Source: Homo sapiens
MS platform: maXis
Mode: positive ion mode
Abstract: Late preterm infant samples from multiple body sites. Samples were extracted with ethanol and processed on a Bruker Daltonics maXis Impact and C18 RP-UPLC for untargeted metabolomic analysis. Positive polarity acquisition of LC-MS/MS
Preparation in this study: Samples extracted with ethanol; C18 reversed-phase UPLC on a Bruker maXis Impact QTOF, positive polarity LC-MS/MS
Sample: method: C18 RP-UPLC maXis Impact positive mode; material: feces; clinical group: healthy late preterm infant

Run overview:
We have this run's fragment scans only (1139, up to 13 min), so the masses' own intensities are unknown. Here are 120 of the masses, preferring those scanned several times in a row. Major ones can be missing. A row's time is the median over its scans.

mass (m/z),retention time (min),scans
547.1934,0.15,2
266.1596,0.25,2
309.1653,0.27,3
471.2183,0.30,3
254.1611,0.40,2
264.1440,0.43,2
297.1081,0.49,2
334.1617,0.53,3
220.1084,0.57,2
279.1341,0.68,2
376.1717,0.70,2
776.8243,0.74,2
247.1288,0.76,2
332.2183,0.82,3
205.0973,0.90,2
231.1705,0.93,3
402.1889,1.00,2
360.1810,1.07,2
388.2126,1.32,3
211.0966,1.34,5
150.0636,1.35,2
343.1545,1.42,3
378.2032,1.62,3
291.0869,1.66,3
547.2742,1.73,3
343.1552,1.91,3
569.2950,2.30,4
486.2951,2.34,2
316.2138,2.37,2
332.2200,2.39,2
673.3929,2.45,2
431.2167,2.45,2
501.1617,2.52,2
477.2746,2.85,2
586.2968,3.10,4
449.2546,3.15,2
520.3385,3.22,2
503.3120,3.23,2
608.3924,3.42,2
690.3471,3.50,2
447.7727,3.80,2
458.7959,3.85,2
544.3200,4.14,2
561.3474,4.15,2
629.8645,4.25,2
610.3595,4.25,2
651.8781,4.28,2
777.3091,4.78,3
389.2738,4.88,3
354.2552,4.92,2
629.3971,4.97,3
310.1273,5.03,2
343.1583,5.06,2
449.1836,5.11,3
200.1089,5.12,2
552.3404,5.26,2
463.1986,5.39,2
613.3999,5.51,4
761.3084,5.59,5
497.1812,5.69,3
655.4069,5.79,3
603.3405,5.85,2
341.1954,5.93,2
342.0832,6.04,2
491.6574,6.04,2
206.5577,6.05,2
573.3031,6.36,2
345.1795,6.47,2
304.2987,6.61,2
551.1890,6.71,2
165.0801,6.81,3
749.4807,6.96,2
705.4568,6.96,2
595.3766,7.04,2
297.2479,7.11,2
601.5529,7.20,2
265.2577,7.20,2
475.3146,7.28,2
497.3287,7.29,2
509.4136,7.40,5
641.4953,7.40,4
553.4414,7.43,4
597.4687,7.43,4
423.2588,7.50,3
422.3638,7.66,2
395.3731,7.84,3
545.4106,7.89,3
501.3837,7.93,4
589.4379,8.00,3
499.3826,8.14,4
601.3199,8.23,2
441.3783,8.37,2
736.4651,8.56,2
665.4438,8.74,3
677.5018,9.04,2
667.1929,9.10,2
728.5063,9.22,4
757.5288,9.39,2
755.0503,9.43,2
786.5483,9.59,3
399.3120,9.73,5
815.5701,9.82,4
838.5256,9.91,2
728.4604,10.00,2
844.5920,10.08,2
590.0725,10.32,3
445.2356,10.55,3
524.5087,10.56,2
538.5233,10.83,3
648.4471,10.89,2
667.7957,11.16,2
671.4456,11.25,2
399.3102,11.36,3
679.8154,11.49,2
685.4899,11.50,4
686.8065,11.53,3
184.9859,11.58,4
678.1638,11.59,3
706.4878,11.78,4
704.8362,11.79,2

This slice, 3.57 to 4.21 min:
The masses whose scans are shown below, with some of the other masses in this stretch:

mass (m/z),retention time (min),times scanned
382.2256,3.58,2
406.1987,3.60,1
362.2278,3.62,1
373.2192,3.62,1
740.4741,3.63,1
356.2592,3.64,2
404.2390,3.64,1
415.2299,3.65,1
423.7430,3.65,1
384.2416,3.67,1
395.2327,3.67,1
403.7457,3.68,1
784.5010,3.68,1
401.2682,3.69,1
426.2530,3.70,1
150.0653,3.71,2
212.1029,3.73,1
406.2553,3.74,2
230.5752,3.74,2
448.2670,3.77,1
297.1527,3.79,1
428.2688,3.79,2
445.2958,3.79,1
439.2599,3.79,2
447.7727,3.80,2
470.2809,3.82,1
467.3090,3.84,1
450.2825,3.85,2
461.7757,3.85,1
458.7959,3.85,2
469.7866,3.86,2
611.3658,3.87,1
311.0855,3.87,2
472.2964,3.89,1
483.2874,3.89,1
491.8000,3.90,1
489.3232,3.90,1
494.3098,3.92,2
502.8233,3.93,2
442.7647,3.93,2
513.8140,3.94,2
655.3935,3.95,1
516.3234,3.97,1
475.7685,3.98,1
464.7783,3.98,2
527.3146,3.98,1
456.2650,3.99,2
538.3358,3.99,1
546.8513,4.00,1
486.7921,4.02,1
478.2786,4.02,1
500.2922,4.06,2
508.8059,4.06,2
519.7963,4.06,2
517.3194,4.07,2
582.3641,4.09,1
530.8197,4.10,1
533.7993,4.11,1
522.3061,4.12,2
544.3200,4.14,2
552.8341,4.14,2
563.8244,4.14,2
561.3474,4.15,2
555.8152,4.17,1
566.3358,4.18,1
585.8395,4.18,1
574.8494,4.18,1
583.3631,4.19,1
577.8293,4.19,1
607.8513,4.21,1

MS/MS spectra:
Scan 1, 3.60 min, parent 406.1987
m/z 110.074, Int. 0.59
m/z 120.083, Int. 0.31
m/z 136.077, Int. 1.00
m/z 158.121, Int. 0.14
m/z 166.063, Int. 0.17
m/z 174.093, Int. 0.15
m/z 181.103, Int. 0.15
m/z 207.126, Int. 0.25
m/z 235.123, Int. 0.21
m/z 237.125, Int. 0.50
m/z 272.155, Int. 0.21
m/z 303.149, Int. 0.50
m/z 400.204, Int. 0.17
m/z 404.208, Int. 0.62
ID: Formula: undetermined. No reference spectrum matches.

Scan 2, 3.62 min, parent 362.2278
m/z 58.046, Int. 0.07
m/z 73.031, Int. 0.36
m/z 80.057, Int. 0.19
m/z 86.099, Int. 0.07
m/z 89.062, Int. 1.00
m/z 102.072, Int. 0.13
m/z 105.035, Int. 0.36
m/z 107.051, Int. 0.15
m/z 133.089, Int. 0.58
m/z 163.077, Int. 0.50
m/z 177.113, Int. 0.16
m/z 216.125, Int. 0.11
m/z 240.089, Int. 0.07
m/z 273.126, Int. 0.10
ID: By mass alone: 89.062 C4H9O2+. Commonly read as 89.062 (polyethylene glycol unit), though other structures fit. Formula: undetermined. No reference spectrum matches.

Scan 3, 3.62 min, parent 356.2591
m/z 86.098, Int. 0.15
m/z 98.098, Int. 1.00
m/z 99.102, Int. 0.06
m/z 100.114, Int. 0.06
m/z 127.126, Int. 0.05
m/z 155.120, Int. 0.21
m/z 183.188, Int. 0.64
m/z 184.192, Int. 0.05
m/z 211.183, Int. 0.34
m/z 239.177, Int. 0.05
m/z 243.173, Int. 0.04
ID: Best ion formula, uncertain: C18H34N3O4+.
Peak assignments: 239.177: C13H23N2O2+ (C5H11NO2 lost); 211.183: C12H23N2O+ (C6H11NO3 lost); 183.188: C11H23N2+ (C7H11NO4 lost); 155.120: C8H15N2O+; 100.114: C6H14N+; 98.098: C6H12N+; 86.098: C5H12N+

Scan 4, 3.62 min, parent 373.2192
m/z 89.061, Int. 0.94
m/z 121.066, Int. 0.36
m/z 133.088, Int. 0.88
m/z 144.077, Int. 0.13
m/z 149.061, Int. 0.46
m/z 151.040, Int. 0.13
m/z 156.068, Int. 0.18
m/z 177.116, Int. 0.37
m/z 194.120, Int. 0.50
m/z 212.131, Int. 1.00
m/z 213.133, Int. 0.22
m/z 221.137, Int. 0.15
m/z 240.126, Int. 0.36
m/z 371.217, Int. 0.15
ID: Best ion formula, uncertain: C19H33O7+. This scan alone may not settle the call.

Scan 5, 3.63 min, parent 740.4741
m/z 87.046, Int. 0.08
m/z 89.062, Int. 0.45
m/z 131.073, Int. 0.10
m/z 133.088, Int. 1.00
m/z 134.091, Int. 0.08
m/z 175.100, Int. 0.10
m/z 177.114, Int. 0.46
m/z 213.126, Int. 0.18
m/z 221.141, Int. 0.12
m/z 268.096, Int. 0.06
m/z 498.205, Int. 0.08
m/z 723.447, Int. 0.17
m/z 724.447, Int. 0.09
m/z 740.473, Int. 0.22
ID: Tentatively HO-PEG16-OH, OCCOCCOCCOCCOCCOCCOCCOCCOCCOCCOCCOCCOCCOCCOCCOCCO (C32H66O17, [M+NH4]+). Likely class: Organooxygen compounds.
Ranked candidates for C32H66O17 [M+NH4]+: HO-PEG16-OH, OCCOCCOCCOCCOCCOCCOCCOCCOCCOCCOCCOCCOCCOCCOCCOCCO (0.67); none of these (0.33)
Peak assignments: 740.473: C32H70NO17+ (precursor); 723.447: C32H67O17+ (NH3 lost); 498.205: C16H36NO16+; 268.096: C16H14NO3+; 221.141: C10H21O5+; 213.126: C15H17O+; 177.114: C8H17O4+; 133.088: C6H13O3+; 89.062: C4H9O2+; 87.046: C4H7O2+

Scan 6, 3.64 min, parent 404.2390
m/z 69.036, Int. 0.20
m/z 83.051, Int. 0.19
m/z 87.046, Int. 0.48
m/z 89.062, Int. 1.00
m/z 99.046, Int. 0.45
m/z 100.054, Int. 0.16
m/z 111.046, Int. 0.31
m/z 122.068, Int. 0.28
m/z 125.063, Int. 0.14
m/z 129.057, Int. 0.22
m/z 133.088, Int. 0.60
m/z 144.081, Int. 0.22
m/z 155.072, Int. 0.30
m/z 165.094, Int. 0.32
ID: By mass alone: 111.046 C6H7O2+, 89.062 C4H9O2+, 87.046 C4H7O2+, 83.051 C5H7O+. Commonly read as 89.062 (polyethylene glycol unit), though other structures fit. Formula: undetermined. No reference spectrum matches.

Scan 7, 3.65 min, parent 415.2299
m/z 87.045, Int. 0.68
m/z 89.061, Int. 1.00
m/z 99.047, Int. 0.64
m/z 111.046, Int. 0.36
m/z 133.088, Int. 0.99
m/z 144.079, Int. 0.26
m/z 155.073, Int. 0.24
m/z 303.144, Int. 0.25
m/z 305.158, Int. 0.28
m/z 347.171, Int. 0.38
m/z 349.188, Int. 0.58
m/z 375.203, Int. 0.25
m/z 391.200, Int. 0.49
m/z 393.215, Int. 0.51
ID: Precursor loses C5H8 to 347.171. By mass alone: 89.061 C4H9O2+, 87.045 C4H7O2+. Commonly read as 89.061 (polyethylene glycol unit), though other structures fit. Formula: undetermined. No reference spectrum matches.

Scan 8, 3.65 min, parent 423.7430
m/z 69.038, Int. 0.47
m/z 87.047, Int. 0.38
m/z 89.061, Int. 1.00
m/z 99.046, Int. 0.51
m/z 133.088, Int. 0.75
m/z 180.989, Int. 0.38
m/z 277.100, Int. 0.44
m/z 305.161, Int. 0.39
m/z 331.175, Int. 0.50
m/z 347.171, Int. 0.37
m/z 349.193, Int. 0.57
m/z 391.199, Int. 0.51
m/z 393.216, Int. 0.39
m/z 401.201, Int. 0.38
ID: By mass alone: 99.046 C5H7O2+, 89.061 C4H9O2+. Commonly read as 89.061 (polyethylene glycol unit), though other structures fit. Formula: undetermined. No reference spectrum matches.

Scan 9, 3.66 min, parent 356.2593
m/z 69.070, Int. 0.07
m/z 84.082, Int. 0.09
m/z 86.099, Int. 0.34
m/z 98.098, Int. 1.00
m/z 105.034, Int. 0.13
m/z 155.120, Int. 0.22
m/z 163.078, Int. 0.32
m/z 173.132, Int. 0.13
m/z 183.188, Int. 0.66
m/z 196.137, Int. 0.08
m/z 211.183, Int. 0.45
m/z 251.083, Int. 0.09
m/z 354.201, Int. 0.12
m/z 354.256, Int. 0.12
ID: By mass alone: 155.120 C8H15N2O+, 98.098 C6H12N+, 84.082 C5H10N+, 69.070 C5H9+. Formula: undetermined. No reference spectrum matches.

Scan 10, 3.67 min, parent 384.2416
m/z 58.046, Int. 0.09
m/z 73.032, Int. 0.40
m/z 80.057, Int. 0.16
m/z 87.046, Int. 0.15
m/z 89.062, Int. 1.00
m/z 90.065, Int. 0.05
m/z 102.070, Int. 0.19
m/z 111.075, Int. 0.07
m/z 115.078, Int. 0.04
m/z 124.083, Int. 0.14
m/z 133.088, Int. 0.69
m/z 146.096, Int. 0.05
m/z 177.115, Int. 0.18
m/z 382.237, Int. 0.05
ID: By mass alone: 89.062 C4H9O2+, 87.046 C4H7O2+. Commonly read as 89.062 (polyethylene glycol unit), though other structures fit. Formula: undetermined. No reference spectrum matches.

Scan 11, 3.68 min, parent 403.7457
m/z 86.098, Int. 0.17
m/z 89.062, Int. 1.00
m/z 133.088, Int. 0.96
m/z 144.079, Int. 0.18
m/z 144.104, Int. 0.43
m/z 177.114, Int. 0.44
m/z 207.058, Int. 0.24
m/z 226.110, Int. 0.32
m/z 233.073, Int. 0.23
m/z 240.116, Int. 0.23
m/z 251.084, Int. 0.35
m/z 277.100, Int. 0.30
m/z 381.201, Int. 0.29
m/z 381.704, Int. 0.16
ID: By mass alone: 144.104 C7H14NO2+, 89.062 C4H9O2+, 86.098 C5H12N+. Commonly read as 89.062 (polyethylene glycol unit), 86.098 (leucine or isoleucine immonium), though other structures fit. Formula: undetermined. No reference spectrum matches.

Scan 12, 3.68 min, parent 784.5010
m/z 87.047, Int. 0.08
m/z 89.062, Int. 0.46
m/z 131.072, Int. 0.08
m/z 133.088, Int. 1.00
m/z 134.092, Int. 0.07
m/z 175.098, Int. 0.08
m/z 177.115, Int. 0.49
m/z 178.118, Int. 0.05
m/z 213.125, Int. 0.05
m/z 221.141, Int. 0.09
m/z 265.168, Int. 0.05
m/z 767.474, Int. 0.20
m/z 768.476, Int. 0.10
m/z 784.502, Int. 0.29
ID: [M+NH4]+ of C34H70O18, probably HO-PEG17-OH, OCCOCCOCCOCCOCCOCCOCCOCCOCCOCCOCCOCCOCCOCCOCCOCCOCCO. Likely class: Organooxygen compounds.
Ranked candidates for C34H70O18 [M+NH4]+: HO-PEG17-OH, OCCOCCOCCOCCOCCOCCOCCOCCOCCOCCOCCOCCOCCOCCOCCOCCOCCO (0.80); none of these (0.20)
Peak assignments: 784.502: C34H74NO18+ (precursor); 767.474: C34H71O18+ (NH3 lost); 221.141: C10H21O5+ (*CCOCCOCCOCCOCCO); 177.115: C8H17O4+ (*CCOCCOCCOCCO); 175.098: C8H15O4+; 133.088: C6H13O3+ (*CCOCCOCCO); 131.072: C6H11O3+; 89.062: C4H9O2+ (*CCOCCO)

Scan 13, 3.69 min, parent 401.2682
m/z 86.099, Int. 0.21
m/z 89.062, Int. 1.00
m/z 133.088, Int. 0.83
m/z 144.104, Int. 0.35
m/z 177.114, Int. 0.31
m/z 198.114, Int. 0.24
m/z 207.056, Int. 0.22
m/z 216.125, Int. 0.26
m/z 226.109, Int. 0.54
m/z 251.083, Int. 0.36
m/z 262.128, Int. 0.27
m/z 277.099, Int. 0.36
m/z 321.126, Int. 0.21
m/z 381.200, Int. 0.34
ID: Ion formula C25H37O4+; adduct and structure open. This scan alone may not settle the call. Much of the strong signal is not assigned to this ion.

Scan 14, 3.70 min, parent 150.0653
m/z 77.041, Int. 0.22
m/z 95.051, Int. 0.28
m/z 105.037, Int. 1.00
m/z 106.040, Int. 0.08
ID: Best ion formula, uncertain: C7H8N3O+. This scan alone may not settle the call. Much of the strong signal is not assigned to this ion.

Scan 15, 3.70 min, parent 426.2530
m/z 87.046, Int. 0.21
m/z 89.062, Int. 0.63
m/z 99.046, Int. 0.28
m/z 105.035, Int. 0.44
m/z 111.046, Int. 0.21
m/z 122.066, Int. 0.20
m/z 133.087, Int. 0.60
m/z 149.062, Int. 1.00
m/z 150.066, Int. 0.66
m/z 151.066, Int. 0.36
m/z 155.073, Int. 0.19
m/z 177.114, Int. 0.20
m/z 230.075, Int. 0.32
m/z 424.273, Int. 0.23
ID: By mass alone: 111.046 C6H7O2+, 99.046 C5H7O2+, 89.062 C4H9O2+, 87.046 C4H7O2+. Commonly read as 89.062 (polyethylene glycol unit), though other structures fit. Formula: undetermined. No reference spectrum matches.

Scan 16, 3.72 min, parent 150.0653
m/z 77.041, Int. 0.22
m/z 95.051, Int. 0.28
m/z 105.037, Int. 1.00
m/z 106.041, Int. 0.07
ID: Best ion formula, uncertain: C7H8N3O+. This scan alone may not settle the call. Much of the strong signal is not assigned to this ion.

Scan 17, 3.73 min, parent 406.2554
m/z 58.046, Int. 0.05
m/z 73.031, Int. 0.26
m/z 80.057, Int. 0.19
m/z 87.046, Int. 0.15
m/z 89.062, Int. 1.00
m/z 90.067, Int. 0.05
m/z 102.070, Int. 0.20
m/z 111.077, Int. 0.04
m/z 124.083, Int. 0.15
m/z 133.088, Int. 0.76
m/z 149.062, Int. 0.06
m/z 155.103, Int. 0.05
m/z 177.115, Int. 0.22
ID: Best ion formula, uncertain: C23H36NO5+. This scan alone may not settle the call. Much of the strong signal is not assigned to this ion.

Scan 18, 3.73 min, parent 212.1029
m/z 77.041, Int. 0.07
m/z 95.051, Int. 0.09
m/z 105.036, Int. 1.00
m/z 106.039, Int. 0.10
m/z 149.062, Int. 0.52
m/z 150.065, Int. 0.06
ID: Best ion formula, uncertain: C11H15O4+. The selected precursor is its M+1 isotope peak.

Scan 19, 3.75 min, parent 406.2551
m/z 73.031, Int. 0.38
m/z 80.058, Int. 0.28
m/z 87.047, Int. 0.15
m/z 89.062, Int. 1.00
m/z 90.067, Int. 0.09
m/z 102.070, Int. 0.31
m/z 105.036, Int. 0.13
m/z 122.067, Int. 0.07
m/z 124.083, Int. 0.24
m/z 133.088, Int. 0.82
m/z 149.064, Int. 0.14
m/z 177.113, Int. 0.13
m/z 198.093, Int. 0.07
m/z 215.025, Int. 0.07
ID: Best ion formula, uncertain: C23H36NO5+. This scan alone may not settle the call. Much of the strong signal is not assigned to this ion.

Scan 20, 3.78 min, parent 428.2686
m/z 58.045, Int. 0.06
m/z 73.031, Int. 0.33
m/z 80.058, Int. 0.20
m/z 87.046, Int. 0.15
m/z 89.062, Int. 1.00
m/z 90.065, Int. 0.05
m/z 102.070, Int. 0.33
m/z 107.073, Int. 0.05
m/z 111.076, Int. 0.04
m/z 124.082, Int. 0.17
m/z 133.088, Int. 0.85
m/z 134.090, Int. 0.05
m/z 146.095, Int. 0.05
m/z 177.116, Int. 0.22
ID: By mass alone: 89.062 C4H9O2+, 87.046 C4H7O2+. Commonly read as 89.062 (polyethylene glycol unit), though other structures fit. Formula: undetermined. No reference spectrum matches.

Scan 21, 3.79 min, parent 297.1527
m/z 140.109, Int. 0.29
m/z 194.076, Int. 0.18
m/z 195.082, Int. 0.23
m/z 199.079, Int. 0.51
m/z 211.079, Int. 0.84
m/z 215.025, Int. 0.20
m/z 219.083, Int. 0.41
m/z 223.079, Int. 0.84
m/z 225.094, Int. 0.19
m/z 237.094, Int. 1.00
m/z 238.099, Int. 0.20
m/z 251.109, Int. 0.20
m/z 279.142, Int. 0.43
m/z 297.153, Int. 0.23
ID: Reads as metal adduct ion.

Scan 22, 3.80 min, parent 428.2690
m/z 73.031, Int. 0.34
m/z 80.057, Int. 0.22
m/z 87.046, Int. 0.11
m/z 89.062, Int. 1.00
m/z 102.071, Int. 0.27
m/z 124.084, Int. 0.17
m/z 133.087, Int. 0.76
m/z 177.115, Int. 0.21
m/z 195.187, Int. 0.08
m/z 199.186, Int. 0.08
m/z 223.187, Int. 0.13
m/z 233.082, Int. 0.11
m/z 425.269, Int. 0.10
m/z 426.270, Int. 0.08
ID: By mass alone: 89.062 C4H9O2+, 87.046 C4H7O2+. Commonly read as 89.062 (polyethylene glycol unit), though other structures fit. Formula: undetermined. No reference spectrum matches.

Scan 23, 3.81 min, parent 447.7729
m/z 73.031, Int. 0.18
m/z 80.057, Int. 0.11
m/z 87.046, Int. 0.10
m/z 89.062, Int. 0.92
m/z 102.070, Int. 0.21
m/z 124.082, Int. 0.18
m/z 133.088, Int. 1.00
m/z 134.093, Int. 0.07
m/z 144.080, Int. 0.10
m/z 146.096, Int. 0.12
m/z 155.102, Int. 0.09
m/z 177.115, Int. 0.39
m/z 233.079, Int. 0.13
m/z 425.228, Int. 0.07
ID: By mass alone: 89.062 C4H9O2+, 87.046 C4H7O2+, 73.031 C3H5O2+. Commonly read as 89.062 (polyethylene glycol unit), though other structures fit. Formula: undetermined. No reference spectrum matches.

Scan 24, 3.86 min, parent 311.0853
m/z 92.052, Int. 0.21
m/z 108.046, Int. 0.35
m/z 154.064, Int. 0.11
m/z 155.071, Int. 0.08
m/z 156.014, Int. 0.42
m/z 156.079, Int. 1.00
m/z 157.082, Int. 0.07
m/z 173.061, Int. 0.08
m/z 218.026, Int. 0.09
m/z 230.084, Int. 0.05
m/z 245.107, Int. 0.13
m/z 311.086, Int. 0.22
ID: Tentatively Sulfadimethoxine, COc1cc(NS(=O)(=O)c2ccc(N)cc2)nc(OC)n1 (C12H14N4O4S, [M+H]+). This scan alone may not settle the call.
Ranked candidates for C12H14N4O4S [M+H]+: Sulfadimethoxine, COc1cc(NS(=O)(=O)c2ccc(N)cc2)nc(OC)n1 (0.65); sulphamoprine, COc1cc(OC)nc(NS(=O)(=O)c2ccc(N)cc2)n1 (0.08); Sulfadoxine, COc1ncnc(NS(=O)(=O)c2ccc(N)cc2)c1OC (0.04); none of these (0.23)
Peak assignments: 311.086: C12H15N4O4S+ (precursor); 245.107: C12H13N4O2+ (H2O2S lost); 155.071: C8H11O3+ (C4H4N4OS lost)

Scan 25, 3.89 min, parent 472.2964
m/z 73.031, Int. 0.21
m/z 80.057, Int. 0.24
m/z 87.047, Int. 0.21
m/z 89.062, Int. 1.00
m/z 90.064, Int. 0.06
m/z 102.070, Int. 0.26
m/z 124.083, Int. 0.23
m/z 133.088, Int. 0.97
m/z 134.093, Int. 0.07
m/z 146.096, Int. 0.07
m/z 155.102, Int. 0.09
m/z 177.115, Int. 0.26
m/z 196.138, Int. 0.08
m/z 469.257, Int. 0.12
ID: Best ion formula, uncertain: C24H42NO8+. This scan alone may not settle the call. Much of the strong signal is not assigned to this ion.

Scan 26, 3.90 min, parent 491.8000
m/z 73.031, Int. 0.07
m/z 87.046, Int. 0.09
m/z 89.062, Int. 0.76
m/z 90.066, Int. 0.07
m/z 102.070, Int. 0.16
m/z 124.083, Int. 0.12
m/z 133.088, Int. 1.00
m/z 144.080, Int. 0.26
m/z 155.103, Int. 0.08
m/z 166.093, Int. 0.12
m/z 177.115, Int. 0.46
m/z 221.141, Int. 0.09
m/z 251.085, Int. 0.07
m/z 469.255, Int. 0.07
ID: By mass alone: 89.062 C4H9O2+, 87.046 C4H7O2+. Commonly read as 89.062 (polyethylene glycol unit), though other structures fit. Formula: undetermined. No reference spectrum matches.

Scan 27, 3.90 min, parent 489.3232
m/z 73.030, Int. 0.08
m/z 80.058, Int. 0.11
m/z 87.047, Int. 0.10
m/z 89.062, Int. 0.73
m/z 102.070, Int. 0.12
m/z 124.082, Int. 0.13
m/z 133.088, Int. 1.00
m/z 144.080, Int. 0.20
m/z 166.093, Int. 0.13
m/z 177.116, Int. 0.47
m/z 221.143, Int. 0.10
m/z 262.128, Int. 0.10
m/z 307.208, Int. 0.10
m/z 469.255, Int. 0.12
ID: By mass alone: 89.062 C4H9O2+, 73.030 C3H5O2+. Commonly read as 89.062 (polyethylene glycol unit), though other structures fit. Formula: undetermined. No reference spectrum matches.

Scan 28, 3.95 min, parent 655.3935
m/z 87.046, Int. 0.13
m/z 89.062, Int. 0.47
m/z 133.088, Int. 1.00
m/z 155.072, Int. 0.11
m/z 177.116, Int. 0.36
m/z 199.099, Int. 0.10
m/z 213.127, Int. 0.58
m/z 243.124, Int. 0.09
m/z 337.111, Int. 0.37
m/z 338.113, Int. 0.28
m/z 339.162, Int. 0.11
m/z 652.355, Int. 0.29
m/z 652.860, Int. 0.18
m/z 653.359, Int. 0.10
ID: By mass alone: 89.062 C4H9O2+, 87.046 C4H7O2+. Commonly read as 89.062 (polyethylene glycol unit), though other structures fit. Formula: undetermined. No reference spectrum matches.

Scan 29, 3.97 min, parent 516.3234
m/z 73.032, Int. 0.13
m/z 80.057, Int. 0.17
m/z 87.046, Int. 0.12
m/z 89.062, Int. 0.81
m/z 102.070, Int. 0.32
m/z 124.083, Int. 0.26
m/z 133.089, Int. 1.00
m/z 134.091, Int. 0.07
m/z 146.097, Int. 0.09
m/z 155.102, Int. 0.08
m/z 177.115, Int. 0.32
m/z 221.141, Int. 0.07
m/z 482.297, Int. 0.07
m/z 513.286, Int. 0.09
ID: Best ion formula, uncertain: C26H46NO9+. This scan alone may not settle the call.

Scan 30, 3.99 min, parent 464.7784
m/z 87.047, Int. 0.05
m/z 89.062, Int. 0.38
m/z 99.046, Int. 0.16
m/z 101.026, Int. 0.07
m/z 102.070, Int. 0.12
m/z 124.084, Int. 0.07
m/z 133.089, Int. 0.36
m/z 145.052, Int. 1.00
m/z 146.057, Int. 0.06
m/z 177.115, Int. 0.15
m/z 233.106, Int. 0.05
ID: By mass alone: 99.046 C5H7O2+, 89.062 C4H9O2+. Commonly read as 89.062 (polyethylene glycol unit), though other structures fit. Formula: undetermined. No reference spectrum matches.

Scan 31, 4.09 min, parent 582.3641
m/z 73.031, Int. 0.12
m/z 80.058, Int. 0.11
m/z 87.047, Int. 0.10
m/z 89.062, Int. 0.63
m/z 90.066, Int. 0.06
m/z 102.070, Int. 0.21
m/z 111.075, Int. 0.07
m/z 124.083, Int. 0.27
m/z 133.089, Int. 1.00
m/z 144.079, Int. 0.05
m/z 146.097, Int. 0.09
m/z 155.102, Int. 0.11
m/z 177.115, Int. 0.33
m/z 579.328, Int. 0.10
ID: Best ion formula, uncertain: C38H48NO4+. This ion alone may not settle the call.

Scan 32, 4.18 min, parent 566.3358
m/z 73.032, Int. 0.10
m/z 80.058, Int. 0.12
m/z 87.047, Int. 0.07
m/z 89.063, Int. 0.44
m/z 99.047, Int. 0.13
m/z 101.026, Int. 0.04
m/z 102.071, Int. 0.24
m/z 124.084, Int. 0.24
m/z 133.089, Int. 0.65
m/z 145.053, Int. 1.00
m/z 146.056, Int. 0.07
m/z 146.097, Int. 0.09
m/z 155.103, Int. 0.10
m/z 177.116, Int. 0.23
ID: Best ion formula, uncertain: C30H48NO9+. This ion alone may not settle the call.
Peak assignments: 146.097: C10H12N+

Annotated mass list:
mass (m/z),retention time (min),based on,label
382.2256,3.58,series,"probably a PEG-type polymer or detergent, in a series 44.026 Da apart in neutral mass"
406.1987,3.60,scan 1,unknown
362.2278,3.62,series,"probably a PEG-type polymer or detergent, in a series 44.026 Da apart in neutral mass"
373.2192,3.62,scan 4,tentatively C19H33O7+
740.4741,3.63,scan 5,"tentatively HO-PEG16-OH, C32H66O17 [M+NH4]+, usually a lab contaminant"
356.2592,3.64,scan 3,tentatively C18H34N3O4+
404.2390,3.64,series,"probably a PEG-type polymer or detergent, in a series 44.026 Da apart in neutral mass"
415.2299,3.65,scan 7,unknown
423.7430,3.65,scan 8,unknown
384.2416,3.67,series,"probably a PEG-type polymer or detergent, in a series 44.026 Da apart in neutral mass"
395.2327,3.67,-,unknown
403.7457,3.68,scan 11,unknown
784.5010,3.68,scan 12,"likely HO-PEG17-OH, C34H70O18 [M+NH4]+, usually a lab contaminant"
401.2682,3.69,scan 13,probably C25H37O4+ (the spectrum may be mixed)
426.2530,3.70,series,"probably a PEG-type polymer or detergent, in a series 44.026 Da apart in neutral mass"
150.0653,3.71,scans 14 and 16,tentatively C7H8N3O+ (the spectrum may be mixed)
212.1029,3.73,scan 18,perhaps an isotope peak of C11H15O4+
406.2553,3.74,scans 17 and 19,"tentatively C23H36NO5+ (the spectrum may be mixed), in a PEG-type series, so probably a contaminant"
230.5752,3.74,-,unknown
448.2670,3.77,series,"probably a PEG-type polymer or detergent, in a series 44.026 Da apart in neutral mass"
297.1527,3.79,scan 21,probably a metal adduct ion
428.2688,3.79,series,"probably a PEG-type polymer or detergent, in a series 44.026 Da apart in neutral mass"
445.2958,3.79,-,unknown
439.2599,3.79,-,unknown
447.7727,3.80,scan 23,unknown
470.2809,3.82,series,"probably a PEG-type polymer or detergent, in a series 44.026 Da apart in neutral mass"
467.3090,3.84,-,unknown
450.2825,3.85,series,"probably a PEG-type polymer or detergent, in a series 44.026 Da apart in neutral mass"
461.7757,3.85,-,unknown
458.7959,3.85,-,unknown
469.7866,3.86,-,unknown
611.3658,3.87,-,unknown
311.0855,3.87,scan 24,"tentatively Sulfadimethoxine, C12H14N4O4S [M+H]+, often an added standard"
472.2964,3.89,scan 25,"tentatively C24H42NO8+ (the spectrum may be mixed), in a PEG-type series, so probably a contaminant"
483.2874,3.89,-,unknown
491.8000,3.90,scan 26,unknown
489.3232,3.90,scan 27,unknown
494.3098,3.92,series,"probably a PEG-type polymer or detergent, in a series 44.026 Da apart in neutral mass"
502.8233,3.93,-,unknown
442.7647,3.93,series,"probably a PEG-type polymer or detergent, in a series 44.026 Da apart in neutral mass"
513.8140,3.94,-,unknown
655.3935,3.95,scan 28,unknown
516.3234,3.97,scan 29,"tentatively C26H46NO9+, in a PEG-type series, so probably a contaminant"
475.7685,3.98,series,"probably a PEG-type polymer or detergent, in a series 44.026 Da apart in neutral mass"
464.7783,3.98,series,"probably a PEG-type polymer or detergent, in a series 44.026 Da apart in neutral mass"
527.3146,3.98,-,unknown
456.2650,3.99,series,"probably a PEG-type polymer or detergent, in a series 44.026 Da apart in neutral mass"
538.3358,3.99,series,"probably a PEG-type polymer or detergent, in a series 44.026 Da apart in neutral mass"
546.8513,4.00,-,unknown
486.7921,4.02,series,"probably a PEG-type polymer or detergent, in a series 44.026 Da apart in neutral mass"
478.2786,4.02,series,"probably a PEG-type polymer or detergent, in a series 44.026 Da apart in neutral mass"
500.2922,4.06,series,"probably a PEG-type polymer or detergent, in a series 44.026 Da apart in neutral mass"
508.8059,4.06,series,"probably a PEG-type polymer or detergent, in a series 44.026 Da apart in neutral mass"
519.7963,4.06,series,"probably a PEG-type polymer or detergent, in a series 44.026 Da apart in neutral mass"
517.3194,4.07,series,"probably a PEG-type polymer or detergent, in a series 44.026 Da apart in neutral mass"
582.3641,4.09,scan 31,"tentatively C38H48NO4+, in a PEG-type series, so probably a contaminant"
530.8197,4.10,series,"probably a PEG-type polymer or detergent, in a series 44.026 Da apart in neutral mass"
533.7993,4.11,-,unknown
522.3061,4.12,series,"probably a PEG-type polymer or detergent, in a series 44.026 Da apart in neutral mass"
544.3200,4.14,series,"probably a PEG-type polymer or detergent, in a series 44.026 Da apart in neutral mass"
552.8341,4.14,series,"probably a PEG-type polymer or detergent, in a series 44.026 Da apart in neutral mass"
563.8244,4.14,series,"probably a PEG-type polymer or detergent, in a series 44.026 Da apart in neutral mass"
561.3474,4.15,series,"probably a PEG-type polymer or detergent, in a series 44.026 Da apart in neutral mass"
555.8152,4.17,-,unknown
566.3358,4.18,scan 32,"tentatively C30H48NO9+, in a PEG-type series, so probably a contaminant"
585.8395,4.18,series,"probably a PEG-type polymer or detergent, in a series 44.026 Da apart in neutral mass"
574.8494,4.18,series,"probably a PEG-type polymer or detergent, in a series 44.026 Da apart in neutral mass"
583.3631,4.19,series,"probably a PEG-type polymer or detergent, in a series 44.026 Da apart in neutral mass"
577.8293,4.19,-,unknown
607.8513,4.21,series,"probably a PEG-type polymer or detergent, in a series 44.026 Da apart in neutral mass"